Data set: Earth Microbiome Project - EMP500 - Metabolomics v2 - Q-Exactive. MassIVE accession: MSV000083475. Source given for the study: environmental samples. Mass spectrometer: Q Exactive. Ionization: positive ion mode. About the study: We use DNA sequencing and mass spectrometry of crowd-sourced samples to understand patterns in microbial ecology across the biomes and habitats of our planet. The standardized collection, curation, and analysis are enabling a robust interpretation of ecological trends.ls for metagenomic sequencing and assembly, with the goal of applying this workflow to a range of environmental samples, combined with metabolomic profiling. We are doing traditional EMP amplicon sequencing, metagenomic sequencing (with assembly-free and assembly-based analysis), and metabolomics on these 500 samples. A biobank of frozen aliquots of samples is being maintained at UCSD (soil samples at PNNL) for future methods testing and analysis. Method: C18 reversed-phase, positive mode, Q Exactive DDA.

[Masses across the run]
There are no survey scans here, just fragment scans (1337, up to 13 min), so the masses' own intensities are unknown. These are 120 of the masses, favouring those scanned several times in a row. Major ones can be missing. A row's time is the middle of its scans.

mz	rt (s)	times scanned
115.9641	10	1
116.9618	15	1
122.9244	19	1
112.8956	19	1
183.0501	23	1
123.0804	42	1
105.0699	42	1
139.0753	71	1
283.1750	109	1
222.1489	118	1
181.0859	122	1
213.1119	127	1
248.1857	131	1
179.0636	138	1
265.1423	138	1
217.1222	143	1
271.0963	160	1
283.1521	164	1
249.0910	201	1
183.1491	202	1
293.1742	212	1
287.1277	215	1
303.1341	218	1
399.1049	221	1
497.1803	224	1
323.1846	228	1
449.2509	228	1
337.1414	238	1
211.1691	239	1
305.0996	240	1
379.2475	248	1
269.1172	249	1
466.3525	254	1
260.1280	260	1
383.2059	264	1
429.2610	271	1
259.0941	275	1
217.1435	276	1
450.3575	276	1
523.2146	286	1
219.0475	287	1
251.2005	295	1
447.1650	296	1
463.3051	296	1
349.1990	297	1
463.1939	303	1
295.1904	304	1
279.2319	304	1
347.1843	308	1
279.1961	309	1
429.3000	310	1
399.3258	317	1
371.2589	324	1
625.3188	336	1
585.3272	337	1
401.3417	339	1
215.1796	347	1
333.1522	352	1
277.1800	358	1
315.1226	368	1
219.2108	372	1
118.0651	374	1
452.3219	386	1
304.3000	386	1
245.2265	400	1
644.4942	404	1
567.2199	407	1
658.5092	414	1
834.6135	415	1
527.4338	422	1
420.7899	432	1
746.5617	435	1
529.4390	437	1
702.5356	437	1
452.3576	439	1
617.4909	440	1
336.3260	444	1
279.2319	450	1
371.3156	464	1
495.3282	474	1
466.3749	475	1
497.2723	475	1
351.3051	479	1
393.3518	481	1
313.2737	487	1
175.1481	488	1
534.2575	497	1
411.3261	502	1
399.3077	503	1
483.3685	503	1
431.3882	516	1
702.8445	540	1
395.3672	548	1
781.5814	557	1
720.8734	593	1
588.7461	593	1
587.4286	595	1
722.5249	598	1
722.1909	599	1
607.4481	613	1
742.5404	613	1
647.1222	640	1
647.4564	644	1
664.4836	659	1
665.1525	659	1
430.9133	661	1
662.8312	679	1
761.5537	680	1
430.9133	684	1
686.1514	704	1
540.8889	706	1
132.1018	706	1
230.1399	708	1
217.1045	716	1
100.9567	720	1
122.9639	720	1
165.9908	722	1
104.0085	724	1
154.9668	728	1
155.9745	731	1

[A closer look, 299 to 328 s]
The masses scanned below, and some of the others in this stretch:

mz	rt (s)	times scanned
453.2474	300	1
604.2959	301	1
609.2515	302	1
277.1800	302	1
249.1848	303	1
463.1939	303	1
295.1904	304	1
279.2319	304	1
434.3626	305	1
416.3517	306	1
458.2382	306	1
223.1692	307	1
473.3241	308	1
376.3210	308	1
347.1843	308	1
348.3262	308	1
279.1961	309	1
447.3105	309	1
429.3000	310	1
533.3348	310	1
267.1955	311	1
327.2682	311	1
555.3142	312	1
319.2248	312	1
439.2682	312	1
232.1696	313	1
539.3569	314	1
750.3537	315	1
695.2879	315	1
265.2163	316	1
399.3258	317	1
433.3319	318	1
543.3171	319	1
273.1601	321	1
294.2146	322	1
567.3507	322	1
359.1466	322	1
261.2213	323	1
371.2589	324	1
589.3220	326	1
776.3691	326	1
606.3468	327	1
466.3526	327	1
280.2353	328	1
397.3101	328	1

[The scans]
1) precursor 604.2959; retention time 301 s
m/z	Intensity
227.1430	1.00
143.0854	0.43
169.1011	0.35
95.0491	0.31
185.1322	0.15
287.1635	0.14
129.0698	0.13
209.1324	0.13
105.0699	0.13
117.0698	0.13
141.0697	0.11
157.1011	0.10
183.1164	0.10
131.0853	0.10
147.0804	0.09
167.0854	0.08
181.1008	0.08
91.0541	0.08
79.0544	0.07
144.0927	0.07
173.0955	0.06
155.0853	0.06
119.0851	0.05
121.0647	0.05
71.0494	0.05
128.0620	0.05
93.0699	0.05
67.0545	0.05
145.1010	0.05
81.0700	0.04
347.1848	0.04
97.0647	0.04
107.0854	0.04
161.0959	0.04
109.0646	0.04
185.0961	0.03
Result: Likely formula C28H42O13 ([M+NH4]+, ion C28H46NO13+). Estimated probability 0.99.
Assigned peaks:
- 347.1848 = C20H27O5+
- 287.1635 = C18H23O3+
- 227.1430 = C16H19O+
- 209.1324 = C16H17+
- 185.1322 = C14H17+
- 183.1164 = C14H15+
- 181.1008 = C14H13+
- 173.0955 = C12H13O+
- 169.1011 = C13H13+
- 167.0854 = C13H11+
- 157.1011 = C12H13+
- 155.0853 = C12H11+
- 147.0804 = C10H11O+
- 145.1010 = C11H13+
- 143.0854 = C11H11+
- 141.0697 = C11H9+
- 131.0853 = C10H11+
- 129.0698 = C10H9+
- 121.0647 = C8H9O+
- 119.0851 = C9H11+
- 117.0698 = C9H9+
- 105.0699 = C8H9+
- 97.0647 = C6H9O+
- 95.0491 = C6H7O+
- 93.0699 = C7H9+
- 91.0541 = C7H7+
- 81.0700 = C6H9+
- 79.0544 = C6H7+
- 71.0494 = C4H7O+
- 67.0545 = C5H7+

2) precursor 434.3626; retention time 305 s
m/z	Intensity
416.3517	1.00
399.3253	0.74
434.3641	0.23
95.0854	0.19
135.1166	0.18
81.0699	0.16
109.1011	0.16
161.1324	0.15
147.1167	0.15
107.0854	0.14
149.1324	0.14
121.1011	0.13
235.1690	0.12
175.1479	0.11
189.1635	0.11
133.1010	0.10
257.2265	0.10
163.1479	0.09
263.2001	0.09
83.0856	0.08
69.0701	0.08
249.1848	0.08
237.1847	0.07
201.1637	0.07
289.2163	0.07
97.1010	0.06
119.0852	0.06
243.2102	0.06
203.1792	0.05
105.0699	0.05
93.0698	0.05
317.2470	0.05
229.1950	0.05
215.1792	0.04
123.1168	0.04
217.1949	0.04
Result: Ion formula C27H48NO3+; adduct and structure open. Estimated probability 1.00.
Assigned peaks:
- 434.3641 = C27H48NO3+ precursor
- 416.3517 = C27H46NO2+
- 399.3253 = C27H43O2+
- 317.2470 = C21H33O2+
- 289.2163 = C19H29O2+
- 263.2001 = C17H27O2+
- 257.2265 = C19H29+
- 249.1848 = C16H25O2+
- 243.2102 = C18H27+
- 237.1847 = C15H25O2+
- 235.1690 = C15H23O2+
- 229.1950 = C17H25+
- 217.1949 = C16H25+
- 215.1792 = C16H23+
- 203.1792 = C15H23+
- 201.1637 = C15H21+
- 189.1635 = C14H21+
- 175.1479 = C13H19+
- 163.1479 = C12H19+
- 161.1324 = C12H17+
- 149.1324 = C11H17+
- 147.1167 = C11H15+
- 135.1166 = C10H15+
- 133.1010 = C10H13+
- 123.1168 = C9H15+
- 121.1011 = C9H13+
- 119.0852 = C9H11+
- 109.1011 = C8H13+
- 107.0854 = C8H11+
- 105.0699 = C8H9+
- 97.1010 = C7H13+
- 95.0854 = C7H11+
- 93.0698 = C7H9+
- 83.0856 = C6H11+
- 81.0699 = C6H9+
- 69.0701 = C5H9+

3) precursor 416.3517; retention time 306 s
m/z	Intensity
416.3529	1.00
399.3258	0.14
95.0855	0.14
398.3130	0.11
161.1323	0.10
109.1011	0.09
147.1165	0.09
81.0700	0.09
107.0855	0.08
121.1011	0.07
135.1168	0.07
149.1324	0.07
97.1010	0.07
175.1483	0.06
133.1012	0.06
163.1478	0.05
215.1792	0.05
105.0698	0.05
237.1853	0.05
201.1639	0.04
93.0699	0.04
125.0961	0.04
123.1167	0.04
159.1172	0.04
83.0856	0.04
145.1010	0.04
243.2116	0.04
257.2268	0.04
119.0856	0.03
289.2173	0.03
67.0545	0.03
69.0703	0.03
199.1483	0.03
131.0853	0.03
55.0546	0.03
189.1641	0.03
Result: Ion formula C27H46NO2+; adduct and structure open. Estimated probability 0.99.
Assigned peaks:
- 416.3529 = C27H46NO2+ precursor
- 399.3258 = C27H43O2+
- 257.2268 = C19H29+
- 243.2116 = C18H27+
- 237.1853 = C15H25O2+
- 215.1792 = C16H23+
- 201.1639 = C15H21+
- 199.1483 = C15H19+
- 189.1641 = C14H21+
- 175.1483 = C13H19+
- 163.1478 = C12H19+
- 161.1323 = C12H17+
- 159.1172 = C12H15+
- 149.1324 = C11H17+
- 147.1165 = C11H15+
- 145.1010 = C11H13+
- 135.1168 = C10H15+
- 133.1012 = C10H13+
- 131.0853 = C10H11+
- 125.0961 = C8H13O+
- 123.1167 = C9H15+
- 121.1011 = C9H13+
- 119.0856 = C9H11+
- 109.1011 = C8H13+
- 107.0855 = C8H11+
- 105.0698 = C8H9+
- 97.1010 = C7H13+
- 95.0855 = C7H11+
- 93.0699 = C7H9+
- 83.0856 = C6H11+
- 81.0700 = C6H9+
- 69.0703 = C5H9+
- 67.0545 = C5H7+
- 55.0546 = C4H7+

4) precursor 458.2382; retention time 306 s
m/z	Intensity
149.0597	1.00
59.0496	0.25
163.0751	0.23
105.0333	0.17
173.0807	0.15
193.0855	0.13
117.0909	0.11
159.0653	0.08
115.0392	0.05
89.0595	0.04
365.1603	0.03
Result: Likely formula C22H32O9 ([M+NH4]+, ion C22H36NO9+). Estimated probability 0.96.
Assigned peaks:
- 193.0855 = C11H13O3+
- 173.0807 = C8H13O4+
- 163.0751 = C10H11O2+
- 159.0653 = C7H11O4+
- 149.0597 = C9H9O2+
- 117.0909 = C6H13O2+
- 115.0392 = C5H7O3+
- 105.0333 = C7H5O+
- 89.0595 = C4H9O2+
- 59.0496 = C3H7O+

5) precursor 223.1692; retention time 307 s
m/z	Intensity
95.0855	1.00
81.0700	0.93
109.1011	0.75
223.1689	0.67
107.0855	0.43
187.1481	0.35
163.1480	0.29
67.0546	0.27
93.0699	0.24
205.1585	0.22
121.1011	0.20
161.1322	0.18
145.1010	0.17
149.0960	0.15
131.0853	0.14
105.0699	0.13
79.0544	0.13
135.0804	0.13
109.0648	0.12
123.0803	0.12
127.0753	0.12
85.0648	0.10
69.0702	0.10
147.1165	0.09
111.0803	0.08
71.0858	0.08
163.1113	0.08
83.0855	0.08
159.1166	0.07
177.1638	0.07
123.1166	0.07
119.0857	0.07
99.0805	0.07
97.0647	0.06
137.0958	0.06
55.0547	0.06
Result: Ion formula C14H23O2+; adduct and structure open. Estimated probability 1.00.
Assigned peaks:
- 223.1689 = C14H23O2+ precursor
- 205.1585 = C14H21O+
- 187.1481 = C14H19+
- 177.1638 = C13H21+
- 163.1480 = C12H19+
- 163.1113 = C11H15O+
- 161.1322 = C12H17+
- 159.1166 = C12H15+
- 149.0960 = C10H13O+
- 147.1165 = C11H15+
- 145.1010 = C11H13+
- 137.0958 = C9H13O+
- 135.0804 = C9H11O+
- 127.0753 = C7H11O2+
- 123.1166 = C9H15+
- 123.0803 = C8H11O+
- 121.1011 = C9H13+
- 119.0857 = C9H11+
- 111.0803 = C7H11O+
- 109.1011 = C8H13+
- 109.0648 = C7H9O+
- 107.0855 = C8H11+
- 105.0699 = C8H9+
- 99.0805 = C6H11O+
- 97.0647 = C6H9O+
- 95.0855 = C7H11+
- 93.0699 = C7H9+
- 85.0648 = C5H9O+
- 83.0855 = C6H11+
- 81.0700 = C6H9+
- 79.0544 = C6H7+
- 71.0858 = C5H11+
- 69.0702 = C5H9+
- 67.0546 = C5H7+
- 55.0547 = C4H7+

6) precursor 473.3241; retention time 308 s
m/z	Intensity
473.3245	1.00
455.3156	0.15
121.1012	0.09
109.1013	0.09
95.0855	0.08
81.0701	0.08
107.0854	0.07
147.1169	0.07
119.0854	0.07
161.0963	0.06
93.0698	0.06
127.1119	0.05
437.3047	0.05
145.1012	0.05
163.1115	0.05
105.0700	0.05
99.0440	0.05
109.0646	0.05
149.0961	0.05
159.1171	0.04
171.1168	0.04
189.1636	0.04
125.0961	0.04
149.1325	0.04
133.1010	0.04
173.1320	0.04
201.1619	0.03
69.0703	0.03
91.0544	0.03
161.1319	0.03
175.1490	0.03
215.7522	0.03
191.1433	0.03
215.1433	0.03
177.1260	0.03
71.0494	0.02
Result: Ion formula C29H45O5+; adduct and structure open. Estimated probability 0.92.
Assigned peaks:
- 473.3245 = C29H45O5+ precursor
- 455.3156 = C29H43O4+
- 437.3047 = C29H41O3+
- 215.1433 = C15H19O+
- 191.1433 = C13H19O+
- 189.1636 = C14H21+
- 175.1490 = C13H19+
- 173.1320 = C13H17+
- 171.1168 = C13H15+
- 163.1115 = C11H15O+
- 161.1319 = C12H17+
- 161.0963 = C11H13O+
- 159.1171 = C12H15+
- 149.1325 = C11H17+
- 149.0961 = C10H13O+
- 147.1169 = C11H15+
- 145.1012 = C11H13+
- 133.1010 = C10H13+
- 127.1119 = C8H15O+
- 125.0961 = C8H13O+
- 121.1012 = C9H13+
- 119.0854 = C9H11+
- 109.1013 = C8H13+
- 109.0646 = C7H9O+
- 107.0854 = C8H11+
- 105.0700 = C8H9+
- 99.0440 = C5H7O2+
- 95.0855 = C7H11+
- 93.0698 = C7H9+
- 91.0544 = C7H7+
- 81.0701 = C6H9+
- 71.0494 = C4H7O+
- 69.0703 = C5H9+

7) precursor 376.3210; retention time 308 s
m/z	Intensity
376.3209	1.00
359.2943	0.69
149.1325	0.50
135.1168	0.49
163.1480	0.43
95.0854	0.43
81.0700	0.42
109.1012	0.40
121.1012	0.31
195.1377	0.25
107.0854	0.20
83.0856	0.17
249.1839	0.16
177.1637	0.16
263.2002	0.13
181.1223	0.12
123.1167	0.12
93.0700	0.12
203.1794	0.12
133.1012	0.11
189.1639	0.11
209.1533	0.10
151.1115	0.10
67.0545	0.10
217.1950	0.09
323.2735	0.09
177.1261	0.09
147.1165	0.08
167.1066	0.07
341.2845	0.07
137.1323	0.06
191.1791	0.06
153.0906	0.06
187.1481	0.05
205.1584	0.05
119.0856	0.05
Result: Ion formula C24H42NO2+; adduct and structure open. Estimated probability 1.00.
Assigned peaks:
- 376.3209 = C24H42NO2+ precursor
- 359.2943 = C24H39O2+
- 341.2845 = C24H37O+
- 323.2735 = C24H35+
- 263.2002 = C17H27O2+
- 249.1839 = C16H25O2+
- 217.1950 = C16H25+
- 209.1533 = C13H21O2+
- 205.1584 = C14H21O+
- 203.1794 = C15H23+
- 195.1377 = C12H19O2+
- 191.1791 = C14H23+
- 189.1639 = C14H21+
- 187.1481 = C14H19+
- 181.1223 = C11H17O2+
- 177.1637 = C13H21+
- 167.1066 = C10H15O2+
- 163.1480 = C12H19+
- 153.0906 = C9H13O2+
- 151.1115 = C10H15O+
- 149.1325 = C11H17+
- 147.1165 = C11H15+
- 137.1323 = C10H17+
- 135.1168 = C10H15+
- 133.1012 = C10H13+
- 123.1167 = C9H15+
- 121.1012 = C9H13+
- 119.0856 = C9H11+
- 109.1012 = C8H13+
- 107.0854 = C8H11+
- 95.0854 = C7H11+
- 93.0700 = C7H9+
- 83.0856 = C6H11+
- 81.0700 = C6H9+
- 67.0545 = C5H7+

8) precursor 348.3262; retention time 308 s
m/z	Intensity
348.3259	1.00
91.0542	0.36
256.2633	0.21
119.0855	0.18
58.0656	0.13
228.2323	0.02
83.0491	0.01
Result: Ion formula C23H42NO+; adduct and structure open. Estimated probability 1.00.
Assigned peaks:
- 348.3259 = C23H42NO+ precursor
- 256.2633 = C16H34NO+
- 228.2323 = C14H30NO+
- 119.0855 = C9H11+
- 91.0542 = C7H7+
- 58.0656 = C3H8N+

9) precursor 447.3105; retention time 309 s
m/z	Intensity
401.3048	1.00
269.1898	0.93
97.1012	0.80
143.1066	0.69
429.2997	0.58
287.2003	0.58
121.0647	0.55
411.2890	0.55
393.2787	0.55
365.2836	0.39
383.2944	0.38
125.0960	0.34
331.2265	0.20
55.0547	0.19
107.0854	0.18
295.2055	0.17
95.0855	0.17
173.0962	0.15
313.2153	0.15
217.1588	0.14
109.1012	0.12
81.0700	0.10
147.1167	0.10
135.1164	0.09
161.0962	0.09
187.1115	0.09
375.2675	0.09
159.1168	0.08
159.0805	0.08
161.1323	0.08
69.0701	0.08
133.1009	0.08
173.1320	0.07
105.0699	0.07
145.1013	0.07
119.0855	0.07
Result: Ion formula C27H43O5+; adduct and structure open. Estimated probability 1.00.
Assigned peaks:
- 429.2997 = C27H41O4+
- 411.2890 = C27H39O3+
- 401.3048 = C26H41O3+
- 393.2787 = C27H37O2+
- 383.2944 = C26H39O2+
- 375.2675 = C27H35O+
- 365.2836 = C26H37O+
- 331.2265 = C21H31O3+
- 313.2153 = C21H29O2+
- 287.2003 = C19H27O2+
- 269.1898 = C19H25O+
- 217.1588 = C15H21O+
- 187.1115 = C13H15O+
- 173.1320 = C13H17+
- 173.0962 = C12H13O+
- 161.1323 = C12H17+
- 161.0962 = C11H13O+
- 159.1168 = C12H15+
- 159.0805 = C11H11O+
- 147.1167 = C11H15+
- 145.1013 = C11H13+
- 143.1066 = C8H15O2+
- 135.1164 = C10H15+
- 133.1009 = C10H13+
- 125.0960 = C8H13O+
- 121.0647 = C8H9O+
- 119.0855 = C9H11+
- 109.1012 = C8H13+
- 107.0854 = C8H11+
- 105.0699 = C8H9+
- 97.1012 = C7H13+
- 95.0855 = C7H11+
- 81.0700 = C6H9+
- 69.0701 = C5H9+
- 55.0547 = C4H7+

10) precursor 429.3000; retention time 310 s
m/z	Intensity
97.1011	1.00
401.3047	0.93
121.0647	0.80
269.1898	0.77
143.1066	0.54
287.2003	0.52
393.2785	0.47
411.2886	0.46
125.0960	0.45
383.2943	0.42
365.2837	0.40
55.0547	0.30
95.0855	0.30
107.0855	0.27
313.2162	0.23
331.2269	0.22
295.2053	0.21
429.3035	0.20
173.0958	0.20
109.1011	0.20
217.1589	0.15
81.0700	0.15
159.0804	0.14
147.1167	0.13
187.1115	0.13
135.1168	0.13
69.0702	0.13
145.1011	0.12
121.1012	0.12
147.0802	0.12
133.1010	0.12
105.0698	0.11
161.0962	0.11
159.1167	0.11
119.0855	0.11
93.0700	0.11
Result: Ion formula C27H41O4+; adduct and structure open. Estimated probability 1.00.
Assigned peaks:
- 429.3035 = C27H41O4+ precursor
- 411.2886 = C27H39O3+
- 401.3047 = C26H41O3+
- 393.2785 = C27H37O2+
- 383.2943 = C26H39O2+
- 365.2837 = C26H37O+
- 331.2269 = C21H31O3+
- 313.2162 = C21H29O2+
- 295.2053 = C21H27O+
- 287.2003 = C19H27O2+
- 269.1898 = C19H25O+
- 217.1589 = C15H21O+
- 187.1115 = C13H15O+
- 173.0958 = C12H13O+
- 161.0962 = C11H13O+
- 159.1167 = C12H15+
- 159.0804 = C11H11O+
- 147.1167 = C11H15+
- 147.0802 = C10H11O+
- 145.1011 = C11H13+
- 143.1066 = C8H15O2+
- 135.1168 = C10H15+
- 133.1010 = C10H13+
- 125.0960 = C8H13O+
- 121.1012 = C9H13+
- 121.0647 = C8H9O+
- 119.0855 = C9H11+
- 109.1011 = C8H13+
- 107.0855 = C8H11+
- 105.0698 = C8H9+
- 97.1011 = C7H13+
- 95.0855 = C7H11+
- 93.0700 = C7H9+
- 81.0700 = C6H9+
- 69.0702 = C5H9+
- 55.0547 = C4H7+

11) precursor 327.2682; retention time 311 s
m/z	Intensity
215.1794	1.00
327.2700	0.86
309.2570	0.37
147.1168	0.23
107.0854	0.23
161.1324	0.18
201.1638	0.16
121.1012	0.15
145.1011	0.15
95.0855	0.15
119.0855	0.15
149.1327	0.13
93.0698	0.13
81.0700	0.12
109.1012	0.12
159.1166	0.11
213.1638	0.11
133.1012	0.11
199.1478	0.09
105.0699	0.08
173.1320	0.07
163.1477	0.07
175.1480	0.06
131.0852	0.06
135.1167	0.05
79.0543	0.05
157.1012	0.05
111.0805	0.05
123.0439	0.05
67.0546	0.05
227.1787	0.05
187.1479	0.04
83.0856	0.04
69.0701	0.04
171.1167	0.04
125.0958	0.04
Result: Ion formula C23H35O+; adduct and structure open. Estimated probability 1.00.
Ranked candidates for C23H34O [M+H]+:
- C=C1C=CCC23CCC4C(CCC5CC(O)CCC54C)C2CCC13 0.07
- C#CC(C)C1CCC2C3CC=C4CC(O)CCC4(C)C3CCC12C 0.06
- CC1CC(O)CC2CCC3=C4CCC5CCCCC5C4=CCC3C12 0.03
- not listed 0.84
Assigned peaks:
- 327.2700 = C23H35O+ precursor
- 309.2570 = C23H33+
- 227.1787 = C17H23+
- 215.1794 = C16H23+
- 213.1638 = C16H21+
- 201.1638 = C15H21+
- 199.1478 = C15H19+
- 187.1479 = C14H19+
- 175.1480 = C13H19+
- 173.1320 = C13H17+
- 171.1167 = C13H15+
- 163.1477 = C12H19+
- 161.1324 = C12H17+
- 159.1166 = C12H15+
- 157.1012 = C12H13+
- 149.1327 = C11H17+
- 147.1168 = C11H15+
- 145.1011 = C11H13+
- 135.1167 = C10H15+
- 133.1012 = C10H13+
- 131.0852 = C10H11+
- 121.1012 = C9H13+
- 119.0855 = C9H11+
- 111.0805 = C7H11O+
- 109.1012 = C8H13+
- 107.0854 = C8H11+
- 105.0699 = C8H9+
- 95.0855 = C7H11+
- 93.0698 = C7H9+
- 83.0856 = C6H11+
- 81.0700 = C6H9+
- 79.0543 = C6H7+
- 69.0701 = C5H9+
- 67.0546 = C5H7+

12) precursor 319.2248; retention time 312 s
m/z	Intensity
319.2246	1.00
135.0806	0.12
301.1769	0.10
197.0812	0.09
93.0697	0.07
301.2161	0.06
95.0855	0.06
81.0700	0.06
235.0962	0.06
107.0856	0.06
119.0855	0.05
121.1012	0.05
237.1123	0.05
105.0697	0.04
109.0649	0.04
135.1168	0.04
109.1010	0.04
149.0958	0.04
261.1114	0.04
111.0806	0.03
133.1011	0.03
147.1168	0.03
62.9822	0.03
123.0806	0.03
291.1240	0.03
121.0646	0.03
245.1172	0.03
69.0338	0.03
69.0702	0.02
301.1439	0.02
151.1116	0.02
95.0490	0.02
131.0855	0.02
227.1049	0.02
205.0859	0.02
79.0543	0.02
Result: Ion formula C18H32NaO3+; adduct and structure open. This ion alone may not settle the call. Estimated probability 0.98.
Assigned peaks:
- 319.2246 = C18H32NaO3+ precursor
- 151.1116 = C10H15O+
- 149.0958 = C10H13O+
- 147.1168 = C11H15+
- 135.1168 = C10H15+
- 135.0806 = C9H11O+
- 133.1011 = C10H13+
- 131.0855 = C10H11+
- 123.0806 = C8H11O+
- 121.1012 = C9H13+
- 121.0646 = C8H9O+
- 119.0855 = C9H11+
- 111.0806 = C7H11O+
- 109.1010 = C8H13+
- 109.0649 = C7H9O+
- 107.0856 = C8H11+
- 105.0697 = C8H9+
- 95.0855 = C7H11+
- 95.0490 = C6H7O+
- 93.0697 = C7H9+
- 81.0700 = C6H9+
- 79.0543 = C6H7+
- 69.0702 = C5H9+
- 69.0338 = C4H5O+

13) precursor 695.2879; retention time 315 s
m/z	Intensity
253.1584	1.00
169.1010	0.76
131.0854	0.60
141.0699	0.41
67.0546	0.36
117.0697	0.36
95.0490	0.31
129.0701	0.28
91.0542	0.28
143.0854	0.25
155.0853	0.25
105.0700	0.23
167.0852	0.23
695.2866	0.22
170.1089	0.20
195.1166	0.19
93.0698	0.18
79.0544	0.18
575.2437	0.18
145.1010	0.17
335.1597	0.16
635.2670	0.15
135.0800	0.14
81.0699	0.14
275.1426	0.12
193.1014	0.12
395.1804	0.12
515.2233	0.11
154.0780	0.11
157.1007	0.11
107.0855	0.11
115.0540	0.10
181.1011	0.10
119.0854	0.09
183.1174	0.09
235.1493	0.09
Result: Likely formula C32H48O15 ([M+Na]+, ion C32H48NaO15+). This ion alone may not settle the call. Estimated probability 0.76.
Assigned peaks:
- 695.2866 = C32H48NaO15+ precursor
- 635.2670 = C30H44NaO13+
- 275.1426 = C20H19O+
- 253.1584 = C18H21O+
- 195.1166 = C15H15+
- 193.1014 = C15H13+
- 183.1174 = C14H15+
- 181.1011 = C14H13+
- 170.1089 = C13H14+•
- 169.1010 = C13H13+
- 167.0852 = C13H11+
- 157.1007 = C12H13+
- 155.0853 = C12H11+
- 154.0780 = C12H10+•
- 145.1010 = C11H13+
- 143.0854 = C11H11+
- 141.0699 = C11H9+
- 135.0800 = C9H11O+
- 131.0854 = C10H11+
- 129.0701 = C10H9+
- 119.0854 = C9H11+
- 117.0697 = C9H9+
- 115.0540 = C9H7+
- 107.0855 = C8H11+
- 105.0700 = C8H9+
- 95.0490 = C6H7O+
- 93.0698 = C7H9+
- 91.0542 = C7H7+
- 81.0699 = C6H9+
- 79.0544 = C6H7+
- 67.0546 = C5H7+

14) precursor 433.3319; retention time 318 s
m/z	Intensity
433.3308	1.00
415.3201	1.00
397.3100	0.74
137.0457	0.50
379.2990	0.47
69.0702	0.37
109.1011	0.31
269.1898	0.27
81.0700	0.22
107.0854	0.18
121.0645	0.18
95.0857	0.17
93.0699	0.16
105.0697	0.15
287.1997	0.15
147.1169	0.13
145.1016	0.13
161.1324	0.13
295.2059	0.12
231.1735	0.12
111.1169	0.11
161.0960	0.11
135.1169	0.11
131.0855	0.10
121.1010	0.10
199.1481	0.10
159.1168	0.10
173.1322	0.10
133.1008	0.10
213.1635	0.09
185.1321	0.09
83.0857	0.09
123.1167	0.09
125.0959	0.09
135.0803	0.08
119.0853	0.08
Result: Tentative composition C27H45O4+. Estimated probability 0.83.
Ranked candidates for C27H46O5 [M+H-H2O]+:
- CC(C)(O)CCCC(C)(O)C1CCC2C3CC(=O)C4CC(O)C(O)CC4(C)C3CCC21C 0.06
- CC(CO)CCCC(C)C1C(O)C(O)C2C3CC(=O)C4CC(O)CCC4(C)C3CCC12C 0.04
- not listed 0.90
Assigned peaks:
- 433.3308 = C27H45O4+ precursor
- 415.3201 = C27H43O3+
- 397.3100 = C27H41O2+
- 379.2990 = C27H39O+
- 287.1997 = C19H27O2+
- 231.1735 = C16H23O+
- 213.1635 = C16H21+
- 199.1481 = C15H19+
- 185.1321 = C14H17+
- 173.1322 = C13H17+
- 161.1324 = C12H17+
- 161.0960 = C11H13O+
- 159.1168 = C12H15+
- 147.1169 = C11H15+
- 145.1016 = C11H13+
- 135.1169 = C10H15+
- 135.0803 = C9H11O+
- 133.1008 = C10H13+
- 131.0855 = C10H11+
- 125.0959 = C8H13O+
- 123.1167 = C9H15+
- 121.1010 = C9H13+
- 121.0645 = C8H9O+
- 119.0853 = C9H11+
- 111.1169 = C8H15+
- 109.1011 = C8H13+
- 107.0854 = C8H11+
- 105.0697 = C8H9+
- 95.0857 = C7H11+
- 93.0699 = C7H9+
- 83.0857 = C6H11+
- 81.0700 = C6H9+
- 69.0702 = C5H9+

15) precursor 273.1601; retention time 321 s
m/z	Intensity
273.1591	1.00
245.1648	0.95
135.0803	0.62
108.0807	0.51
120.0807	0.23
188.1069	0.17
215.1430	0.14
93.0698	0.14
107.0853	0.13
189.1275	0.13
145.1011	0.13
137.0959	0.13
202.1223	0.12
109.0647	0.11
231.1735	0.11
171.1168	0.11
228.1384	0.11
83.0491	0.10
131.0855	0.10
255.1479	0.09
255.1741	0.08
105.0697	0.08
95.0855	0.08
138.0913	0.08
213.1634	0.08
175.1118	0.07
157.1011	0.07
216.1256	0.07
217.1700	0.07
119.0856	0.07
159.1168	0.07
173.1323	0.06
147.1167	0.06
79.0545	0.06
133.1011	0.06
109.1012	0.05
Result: Likely formula C16H20N2O2 ([M+H]+, ion C16H21N2O2+). Estimated probability 0.78.
Assigned peaks:
- 273.1591 = C16H21N2O2+ precursor
- 245.1648 = C15H21N2O+
- 228.1384 = C15H18NO+
- 217.1700 = C14H21N2+
- 215.1430 = C15H19O+
- 202.1223 = C13H16NO+
- 189.1275 = C13H17O+
- 188.1069 = C12H14NO+
- 175.1118 = C12H15O+
- 173.1323 = C13H17+
- 171.1168 = C13H15+
- 159.1168 = C12H15+
- 157.1011 = C12H13+
- 147.1167 = C11H15+
- 145.1011 = C11H13+
- 138.0913 = C8H12NO+
- 137.0959 = C9H13O+
- 135.0803 = C9H11O+
- 133.1011 = C10H13+
- 131.0855 = C10H11+
- 120.0807 = C8H10N+
- 119.0856 = C9H11+
- 109.1012 = C8H13+
- 109.0647 = C7H9O+
- 108.0807 = C7H10N+
- 107.0853 = C8H11+
- 105.0697 = C8H9+
- 95.0855 = C7H11+
- 93.0698 = C7H9+
- 83.0491 = C5H7O+
- 79.0545 = C6H7+

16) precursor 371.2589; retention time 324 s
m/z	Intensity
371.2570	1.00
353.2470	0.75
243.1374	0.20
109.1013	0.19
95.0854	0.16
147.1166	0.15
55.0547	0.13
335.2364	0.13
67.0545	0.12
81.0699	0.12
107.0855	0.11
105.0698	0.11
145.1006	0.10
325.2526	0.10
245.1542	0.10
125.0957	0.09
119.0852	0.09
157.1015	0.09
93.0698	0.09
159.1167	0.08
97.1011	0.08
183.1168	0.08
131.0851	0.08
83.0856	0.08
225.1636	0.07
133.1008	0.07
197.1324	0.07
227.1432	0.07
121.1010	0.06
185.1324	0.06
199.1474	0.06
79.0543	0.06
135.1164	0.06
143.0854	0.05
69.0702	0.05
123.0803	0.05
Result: [M+H-2H2O]+ of C24H38O5; probably 3-alpha-7-beta-12-keto, CC(CCC(=O)O)C1CCC2C3C(O)CC4CC(O)CCC4(C)C3CC(=O)C12C or a near isomer. Estimated probability 0.82.
Ranked candidates:
- 3-alpha-7-beta-12-keto, CC(CCC(=O)O)C1CCC2C3C(O)CC4CC(O)CCC4(C)C3CC(=O)C12C as [M+H-2H2O]+ 0.40
- 9(11),(5beta)-Cholenic acid-3alpha-ol-12-one, CC(CCC(=O)O)C1CCC2C3CCC4CC(O)CCC4(C)C3=CC(=O)C12C as [M+H-H2O]+ 0.06
- 3alpha,12beta-Dihydroxy-11-oxo-5beta-cholan-24-oic Acid, CC(CCC(=O)O)C1CCC2C3CCC4CC(O)CCC4(C)C3C(=O)C(O)C12C as [M+H-2H2O]+ 0.04
- not listed 0.50
Assigned peaks:
- 371.2570 = C24H35O3+ precursor
- 353.2470 = C24H33O2+
- 335.2364 = C24H31O+
- 325.2526 = C23H33O+
- 245.1542 = C16H21O2+
- 243.1374 = C16H19O2+
- 227.1432 = C16H19O+
- 225.1636 = C17H21+
- 199.1474 = C15H19+
- 197.1324 = C15H17+
- 185.1324 = C14H17+
- 183.1168 = C14H15+
- 159.1167 = C12H15+
- 157.1015 = C12H13+
- 147.1166 = C11H15+
- 145.1006 = C11H13+
- 143.0854 = C11H11+
- 135.1164 = C10H15+
- 133.1008 = C10H13+
- 131.0851 = C10H11+
- 125.0957 = C8H13O+
- 123.0803 = C8H11O+
- 121.1010 = C9H13+
- 119.0852 = C9H11+
- 109.1013 = C8H13+
- 107.0855 = C8H11+
- 105.0698 = C8H9+
- 97.1011 = C7H13+
- 95.0854 = C7H11+
- 93.0698 = C7H9+
- 83.0856 = C6H11+
- 81.0699 = C6H9+
- 79.0543 = C6H7+
- 69.0702 = C5H9+
- 67.0545 = C5H7+
- 55.0547 = C4H7+

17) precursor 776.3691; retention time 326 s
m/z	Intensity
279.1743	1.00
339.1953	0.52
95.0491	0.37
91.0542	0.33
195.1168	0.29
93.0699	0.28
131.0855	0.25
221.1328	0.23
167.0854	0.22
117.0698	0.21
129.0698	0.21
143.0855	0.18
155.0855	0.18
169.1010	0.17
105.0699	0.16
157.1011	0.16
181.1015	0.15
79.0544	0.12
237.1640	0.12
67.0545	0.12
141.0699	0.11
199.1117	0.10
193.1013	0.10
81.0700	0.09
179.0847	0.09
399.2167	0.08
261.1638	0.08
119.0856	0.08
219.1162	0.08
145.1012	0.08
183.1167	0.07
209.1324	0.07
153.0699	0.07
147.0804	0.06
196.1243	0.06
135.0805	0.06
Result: Likely formula C36H54O17 ([M+NH4]+, ion C36H58NO17+). Estimated probability 0.85.
Assigned peaks:
- 399.2167 = C24H31O5+
- 339.1953 = C22H27O3+
- 279.1743 = C20H23O+
- 261.1638 = C20H21+
- 237.1640 = C18H21+
- 221.1328 = C17H17+
- 219.1162 = C17H15+
- 209.1324 = C16H17+
- 199.1117 = C14H15O+
- 195.1168 = C15H15+
- 193.1013 = C15H13+
- 183.1167 = C14H15+
- 181.1015 = C14H13+
- 179.0847 = C14H11+
- 169.1010 = C13H13+
- 167.0854 = C13H11+
- 157.1011 = C12H13+
- 155.0855 = C12H11+
- 153.0699 = C12H9+
- 147.0804 = C10H11O+
- 145.1012 = C11H13+
- 143.0855 = C11H11+
- 141.0699 = C11H9+
- 135.0805 = C9H11O+
- 131.0855 = C10H11+
- 129.0698 = C10H9+
- 119.0856 = C9H11+
- 117.0698 = C9H9+
- 105.0699 = C8H9+
- 95.0491 = C6H7O+
- 93.0699 = C7H9+
- 91.0542 = C7H7+
- 81.0700 = C6H9+
- 79.0544 = C6H7+
- 67.0545 = C5H7+

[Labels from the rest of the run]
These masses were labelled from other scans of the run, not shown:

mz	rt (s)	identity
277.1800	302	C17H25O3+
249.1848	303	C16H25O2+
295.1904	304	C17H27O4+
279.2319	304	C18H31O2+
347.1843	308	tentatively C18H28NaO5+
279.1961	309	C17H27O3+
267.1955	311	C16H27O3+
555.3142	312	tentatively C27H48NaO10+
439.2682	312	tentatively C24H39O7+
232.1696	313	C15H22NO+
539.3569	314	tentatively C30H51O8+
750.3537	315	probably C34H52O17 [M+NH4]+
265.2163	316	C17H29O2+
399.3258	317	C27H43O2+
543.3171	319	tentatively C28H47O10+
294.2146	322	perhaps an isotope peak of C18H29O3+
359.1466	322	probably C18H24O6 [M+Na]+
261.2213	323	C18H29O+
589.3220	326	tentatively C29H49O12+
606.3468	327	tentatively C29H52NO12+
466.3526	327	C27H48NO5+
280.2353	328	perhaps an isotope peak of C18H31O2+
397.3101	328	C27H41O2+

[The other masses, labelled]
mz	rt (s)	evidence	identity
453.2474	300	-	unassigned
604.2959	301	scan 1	probably C28H42O13 [M+NH4]+
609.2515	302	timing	probably [M+Na]+ of the molecule that gives 604.2959 (C28H42O13)
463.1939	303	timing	probably [M+Na]+ of the molecule that gives 458.2382 (C22H32O9)
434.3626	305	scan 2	C27H48NO3+
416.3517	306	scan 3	C27H46NO2+
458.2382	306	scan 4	probably C22H32O9 [M+NH4]+
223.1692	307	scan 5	C14H23O2+
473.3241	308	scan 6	C29H45O5+
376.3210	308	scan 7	C24H42NO2+
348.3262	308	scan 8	C23H42NO+
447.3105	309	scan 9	C27H43O5+
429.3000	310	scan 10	C27H41O4+
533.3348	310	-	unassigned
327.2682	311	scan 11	C23H35O+
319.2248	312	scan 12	probably C18H32NaO3+
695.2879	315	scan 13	probably C32H48O15 [M+Na]+
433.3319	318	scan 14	tentatively C27H45O4+
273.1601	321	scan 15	probably C16H20N2O2 [M+H]+
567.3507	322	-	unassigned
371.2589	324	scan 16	likely 3-alpha-7-beta-12-keto or an isomer, C24H38O5 [M+H-2H2O]+
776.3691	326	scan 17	probably C36H54O17 [M+NH4]+

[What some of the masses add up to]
- At 301 s, 2 masses probably come from one molecule, C28H42O13: 604.2959 [M+NH4]+ and 609.2515 [M+Na]+.
- At 306 s, 2 masses probably come from one molecule, C22H32O9: 458.2382 [M+NH4]+ and 463.1939 [M+Na]+.